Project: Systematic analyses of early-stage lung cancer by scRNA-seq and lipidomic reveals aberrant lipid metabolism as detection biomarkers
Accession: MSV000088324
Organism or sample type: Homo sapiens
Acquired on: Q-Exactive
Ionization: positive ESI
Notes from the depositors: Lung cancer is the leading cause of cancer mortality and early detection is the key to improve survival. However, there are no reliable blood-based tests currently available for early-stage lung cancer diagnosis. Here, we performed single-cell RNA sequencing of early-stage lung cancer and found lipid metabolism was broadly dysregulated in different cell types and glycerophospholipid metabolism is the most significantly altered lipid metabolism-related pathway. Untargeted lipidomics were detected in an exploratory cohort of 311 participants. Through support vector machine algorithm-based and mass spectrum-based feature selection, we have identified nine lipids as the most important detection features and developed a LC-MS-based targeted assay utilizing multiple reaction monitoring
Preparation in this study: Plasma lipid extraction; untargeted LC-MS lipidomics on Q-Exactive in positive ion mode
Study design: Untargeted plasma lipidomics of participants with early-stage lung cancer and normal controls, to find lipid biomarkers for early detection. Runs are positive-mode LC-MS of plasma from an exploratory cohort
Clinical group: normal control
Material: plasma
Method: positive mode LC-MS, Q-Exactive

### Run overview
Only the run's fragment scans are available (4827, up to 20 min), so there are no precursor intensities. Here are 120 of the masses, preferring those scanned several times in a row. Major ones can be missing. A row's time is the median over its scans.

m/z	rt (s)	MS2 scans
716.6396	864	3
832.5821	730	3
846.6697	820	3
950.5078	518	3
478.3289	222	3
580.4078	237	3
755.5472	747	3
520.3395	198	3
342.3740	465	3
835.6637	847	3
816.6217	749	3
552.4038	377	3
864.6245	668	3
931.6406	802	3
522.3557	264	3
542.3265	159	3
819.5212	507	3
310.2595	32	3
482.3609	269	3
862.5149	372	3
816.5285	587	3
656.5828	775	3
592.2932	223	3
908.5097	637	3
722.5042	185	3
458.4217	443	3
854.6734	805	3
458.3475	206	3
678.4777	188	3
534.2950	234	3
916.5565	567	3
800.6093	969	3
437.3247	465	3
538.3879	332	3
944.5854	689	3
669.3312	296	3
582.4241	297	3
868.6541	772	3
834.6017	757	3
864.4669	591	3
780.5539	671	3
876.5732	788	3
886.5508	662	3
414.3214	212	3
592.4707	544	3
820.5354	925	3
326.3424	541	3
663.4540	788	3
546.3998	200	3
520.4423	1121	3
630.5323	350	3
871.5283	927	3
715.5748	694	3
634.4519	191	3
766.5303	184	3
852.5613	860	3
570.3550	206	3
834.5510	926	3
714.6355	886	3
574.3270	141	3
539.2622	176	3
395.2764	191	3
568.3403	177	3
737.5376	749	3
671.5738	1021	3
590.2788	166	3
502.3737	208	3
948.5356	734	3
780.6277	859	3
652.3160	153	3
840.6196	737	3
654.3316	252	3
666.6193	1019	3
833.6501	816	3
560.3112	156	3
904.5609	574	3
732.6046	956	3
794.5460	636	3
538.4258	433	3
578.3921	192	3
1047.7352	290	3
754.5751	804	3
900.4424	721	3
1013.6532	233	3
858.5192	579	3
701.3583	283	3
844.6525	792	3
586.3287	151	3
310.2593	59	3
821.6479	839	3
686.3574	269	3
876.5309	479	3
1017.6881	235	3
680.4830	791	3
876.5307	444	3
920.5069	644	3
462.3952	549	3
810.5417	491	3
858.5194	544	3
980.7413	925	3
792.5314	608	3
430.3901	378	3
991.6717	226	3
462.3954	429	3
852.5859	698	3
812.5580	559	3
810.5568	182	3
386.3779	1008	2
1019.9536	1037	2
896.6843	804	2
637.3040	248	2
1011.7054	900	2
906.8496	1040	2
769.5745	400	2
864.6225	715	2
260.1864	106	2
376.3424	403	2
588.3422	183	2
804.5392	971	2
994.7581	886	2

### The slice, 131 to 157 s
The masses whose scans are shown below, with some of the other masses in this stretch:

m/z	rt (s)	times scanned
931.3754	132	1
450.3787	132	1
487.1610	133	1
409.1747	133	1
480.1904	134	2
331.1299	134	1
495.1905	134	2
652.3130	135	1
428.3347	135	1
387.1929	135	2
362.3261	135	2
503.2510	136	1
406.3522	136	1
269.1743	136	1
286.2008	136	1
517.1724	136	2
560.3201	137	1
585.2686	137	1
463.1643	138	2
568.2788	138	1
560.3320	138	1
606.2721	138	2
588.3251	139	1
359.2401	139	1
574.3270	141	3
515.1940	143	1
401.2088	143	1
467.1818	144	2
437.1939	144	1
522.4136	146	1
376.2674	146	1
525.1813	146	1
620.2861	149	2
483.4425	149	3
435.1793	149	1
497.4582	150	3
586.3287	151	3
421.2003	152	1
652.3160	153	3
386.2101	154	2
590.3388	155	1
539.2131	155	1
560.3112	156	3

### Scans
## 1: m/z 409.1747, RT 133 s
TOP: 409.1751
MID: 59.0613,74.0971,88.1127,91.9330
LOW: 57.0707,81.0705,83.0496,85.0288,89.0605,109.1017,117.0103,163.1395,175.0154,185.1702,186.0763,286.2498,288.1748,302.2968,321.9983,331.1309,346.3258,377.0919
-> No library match. No confident formula. Neutral losses: C6H6 to 331.1309. Fragments with one fitting formula: 109.1017 C8H13+, 89.0605 C4H9O2+, 88.1127 C5H14N+, 85.0288 C4H5O2+, 81.0705 C6H9+, 74.0971 C4H12N+, 59.0613 C2H7N2+, 57.0707 C4H9+.

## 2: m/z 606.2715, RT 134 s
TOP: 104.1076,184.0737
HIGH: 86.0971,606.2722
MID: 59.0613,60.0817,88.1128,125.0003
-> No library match. No confident formula. Fragments with one fitting formula: 104.1076 C5H14NO+, 88.1128 C5H14N+, 86.0971 C5H12N+, 60.0817 C3H10N+, 59.0613 C2H7N2+. Possible markers: 104.1076 (choline).

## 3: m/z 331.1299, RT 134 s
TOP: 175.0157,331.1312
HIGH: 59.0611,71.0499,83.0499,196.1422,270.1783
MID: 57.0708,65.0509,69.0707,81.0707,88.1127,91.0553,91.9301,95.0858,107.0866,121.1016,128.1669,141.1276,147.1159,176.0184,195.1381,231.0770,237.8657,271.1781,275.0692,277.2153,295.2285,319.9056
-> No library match. Tentative formulas, best first: C17H19N2O5+ 0.16. Fragments with one fitting formula: 107.0866 C8H11+, 95.0858 C7H11+, 91.0553 C7H7+, 88.1127 C5H14N+, 81.0707 C6H9+, 69.0707 C5H9+, 59.0611 C2H7N2+, 57.0708 C4H9+.

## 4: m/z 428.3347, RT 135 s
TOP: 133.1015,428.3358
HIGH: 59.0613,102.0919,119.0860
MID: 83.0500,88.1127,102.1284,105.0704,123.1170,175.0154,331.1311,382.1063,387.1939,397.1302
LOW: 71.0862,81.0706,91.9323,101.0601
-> [M+Na]+ of C22H47NO5; a weak lead is CCCCCCCCCCCCN(CCOCCO)CCOCCOCCO or something close to it. (p = 0.59). Likely class: Organonitrogen compounds. Another ion of the same compound would help confirm this.
Annotated peaks: 71.0862 C5H11+; 81.0706 C6H9+; 83.0500 C5H7O+; 88.1127 C5H14N+; 101.0601 C5H9O2+; 102.0919 C5H12NO+; 102.1284 C6H16N+; 105.0704 C8H9+; 119.0860 C9H11+; 123.1170 C9H15+; 133.1015 C10H13+; 428.3358 precursor

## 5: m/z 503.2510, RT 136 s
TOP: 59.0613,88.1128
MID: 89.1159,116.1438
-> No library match. No confident formula. Fragments with one fitting formula: 116.1438 C7H18N+, 88.1128 C5H14N+, 59.0613 C2H7N2+.

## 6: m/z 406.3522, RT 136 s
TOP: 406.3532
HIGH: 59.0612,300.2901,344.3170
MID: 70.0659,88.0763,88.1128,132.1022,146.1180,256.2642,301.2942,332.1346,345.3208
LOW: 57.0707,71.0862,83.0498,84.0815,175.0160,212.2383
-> Appears at about the same time as scan 4, and the two masses fit one molecule, C22H47NO5, as [M+Na]+ there and [M+H]+ here. [M+H]+ of C22H47NO5; a weak lead is CCCCCCCCCCCCN(CCOCCO)CCOCCOCCO or something close to it. (p = 0.64). Likely class: Organonitrogen compounds.
Annotated peaks: 57.0707 C4H9+; 70.0659 C4H8N+; 71.0862 C5H11+; 83.0498 C5H7O+; 84.0815 C5H10N+; 88.0763 C4H10NO+; 88.1128 C5H14N+; 132.1022 C6H14NO2+; 146.1180 C7H16NO2+; 212.2383 C14H30N+ loss of C8H18O5; 256.2642 C16H34NO+ loss of C6H14O4; 300.2901 C18H38NO2+ loss of C4H10O3; 344.3170 C20H42NO3+ loss of C2H6O2; 406.3532 precursor

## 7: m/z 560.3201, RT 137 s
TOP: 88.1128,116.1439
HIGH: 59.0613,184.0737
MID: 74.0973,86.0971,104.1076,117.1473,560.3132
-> Best ion formula, uncertain: C28H50NO8S+. This spectrum alone may not be enough to confirm it. (p = 0.58)

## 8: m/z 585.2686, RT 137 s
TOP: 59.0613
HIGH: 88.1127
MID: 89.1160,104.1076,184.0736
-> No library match. No confident formula. Fragments with one fitting formula: 104.1076 C5H14NO+, 88.1127 C5H14N+, 59.0613 C2H7N2+.

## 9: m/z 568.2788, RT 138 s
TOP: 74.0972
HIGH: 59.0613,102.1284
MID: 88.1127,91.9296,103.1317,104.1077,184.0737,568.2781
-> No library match. No confident formula. Fragments with one fitting formula: 104.1077 C5H14NO+, 102.1284 C6H16N+, 74.0972 C4H12N+, 59.0613 C2H7N2+.

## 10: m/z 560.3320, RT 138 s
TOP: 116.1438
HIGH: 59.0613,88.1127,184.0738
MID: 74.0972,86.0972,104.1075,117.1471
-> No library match. No confident formula. Fragments with one fitting formula: 116.1438 C7H18N+, 104.1075 C5H14NO+, 88.1127 C5H14N+, 86.0972 C5H12N+, 59.0613 C2H7N2+.

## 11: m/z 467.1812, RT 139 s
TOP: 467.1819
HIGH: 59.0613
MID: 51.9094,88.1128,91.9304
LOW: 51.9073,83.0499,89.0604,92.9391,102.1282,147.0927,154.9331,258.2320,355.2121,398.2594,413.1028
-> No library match. No confident formula. Fragments with one fitting formula: 102.1282 C6H16N+, 89.0604 C4H9O2+, 88.1128 C5H14N+, 59.0613 C2H7N2+.

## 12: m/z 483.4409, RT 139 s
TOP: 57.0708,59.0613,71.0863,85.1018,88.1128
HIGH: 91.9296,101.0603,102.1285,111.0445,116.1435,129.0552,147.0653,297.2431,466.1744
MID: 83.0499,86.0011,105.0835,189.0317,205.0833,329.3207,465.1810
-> Likely formula C30H58O4 ([M+H]+, ion C30H59O4+). (p = 0.85). Likely class: Fatty Acyls. A better scan would help confirm this.
Annotated peaks: 57.0708 C4H9+; 71.0863 C5H11+; 83.0499 C5H7O+; 85.1018 C6H13+; 101.0603 C5H9O2+; 111.0445 C6H7O2+; 129.0552 C6H9O3+; 147.0653 C6H11O4+; 297.2431 C18H33O3+ loss of C12H26O

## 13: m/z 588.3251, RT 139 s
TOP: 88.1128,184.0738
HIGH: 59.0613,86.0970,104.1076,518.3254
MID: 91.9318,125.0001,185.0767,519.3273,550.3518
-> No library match. No confident formula. Fragments with one fitting formula: 104.1076 C5H14NO+, 88.1128 C5H14N+, 86.0970 C5H12N+, 59.0613 C2H7N2+. Possible markers: 104.1076 (choline).

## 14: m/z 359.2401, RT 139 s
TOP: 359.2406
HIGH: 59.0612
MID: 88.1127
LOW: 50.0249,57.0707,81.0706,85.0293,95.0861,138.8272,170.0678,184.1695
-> The ion is C17H36NaO6+. Another ion of the same compound would help confirm this.

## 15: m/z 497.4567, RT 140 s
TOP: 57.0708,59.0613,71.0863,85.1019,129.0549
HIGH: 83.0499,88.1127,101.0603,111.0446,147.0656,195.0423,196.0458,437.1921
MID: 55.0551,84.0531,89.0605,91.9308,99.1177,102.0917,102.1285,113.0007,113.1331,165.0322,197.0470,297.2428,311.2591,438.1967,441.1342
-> The ion is C31H61O4+. (p = 0.98). Likely class: Fatty Acyls.
Annotated peaks: 55.0551 C4H7+; 57.0708 C4H9+; 71.0863 C5H11+; 83.0499 C5H7O+; 85.1019 C6H13+; 99.1177 C7H15+; 101.0603 C5H9O2+; 111.0446 C6H7O2+; 113.1331 C8H17+; 129.0549 C6H9O3+; 147.0656 C6H11O4+; 297.2428 C18H33O3+; 311.2591 C19H35O3+ loss of C12H26O

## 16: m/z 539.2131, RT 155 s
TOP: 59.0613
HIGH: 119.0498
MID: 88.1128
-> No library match. No confident formula. Fragments with one fitting formula: 88.1128 C5H14N+, 59.0613 C2H7N2+.

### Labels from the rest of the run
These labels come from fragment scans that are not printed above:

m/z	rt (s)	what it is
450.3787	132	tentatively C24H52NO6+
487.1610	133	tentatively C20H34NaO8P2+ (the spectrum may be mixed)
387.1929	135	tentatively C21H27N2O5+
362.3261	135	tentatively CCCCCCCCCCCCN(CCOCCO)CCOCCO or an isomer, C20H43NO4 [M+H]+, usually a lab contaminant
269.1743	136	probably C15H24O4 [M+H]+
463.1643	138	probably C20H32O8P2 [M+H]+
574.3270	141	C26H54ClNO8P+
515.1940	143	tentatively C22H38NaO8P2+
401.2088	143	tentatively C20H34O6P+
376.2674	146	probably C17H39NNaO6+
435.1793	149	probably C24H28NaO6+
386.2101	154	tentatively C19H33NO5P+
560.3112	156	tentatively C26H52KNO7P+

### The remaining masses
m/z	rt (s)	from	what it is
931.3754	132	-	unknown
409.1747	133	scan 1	unknown
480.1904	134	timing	probably [M+NH4]+ of the molecule that gives 463.1643 (C20H32O8P2)
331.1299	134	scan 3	unknown
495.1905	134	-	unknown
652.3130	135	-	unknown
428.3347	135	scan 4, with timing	probably [M+Na]+ of the molecule that gives 406.3522 (tentatively CCCCCCCCCCCCN(CCOCCO)CCOCCOCCO or an isomer), usually a lab contaminant
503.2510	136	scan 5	unknown
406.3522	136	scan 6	tentatively CCCCCCCCCCCCN(CCOCCO)CCOCCOCCO or an isomer, C22H47NO5 [M+H]+, usually a lab contaminant
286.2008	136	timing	probably [M+NH4]+ of the molecule that gives 269.1743 (C15H24O4)
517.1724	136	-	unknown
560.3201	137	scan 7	tentatively C28H50NO8S+
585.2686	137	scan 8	unknown
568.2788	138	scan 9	unknown
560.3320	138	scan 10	unknown
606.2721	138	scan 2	unknown
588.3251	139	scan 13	unknown
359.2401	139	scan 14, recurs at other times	probably C17H36NaO6+ (perhaps background, or a peak's tail)
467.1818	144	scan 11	unknown
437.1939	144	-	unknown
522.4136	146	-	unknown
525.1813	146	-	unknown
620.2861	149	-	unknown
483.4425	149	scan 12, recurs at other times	probably C30H58O4 [M+H]+ (perhaps background, or a peak's tail)
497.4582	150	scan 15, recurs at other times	C31H61O4+ (perhaps background, or a peak's tail)
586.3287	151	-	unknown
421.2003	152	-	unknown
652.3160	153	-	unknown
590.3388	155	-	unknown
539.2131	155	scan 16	unknown

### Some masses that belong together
- At 136 s, 2 masses probably come from one molecule, tentatively CCCCCCCCCCCCN(CCOCCO)CCOCCOCCO or an isomer (C22H47NO5), usually a lab contaminant: 406.3522 [M+H]+ and 428.3347 [M+Na]+.
- At 136 s, 2 masses probably come from one molecule, C15H24O4: 269.1743 [M+H]+ and 286.2008 [M+NH4]+.
- At 138 s, 2 masses probably come from one molecule, C20H32O8P2: 463.1643 [M+H]+ and 480.1904 [M+NH4]+.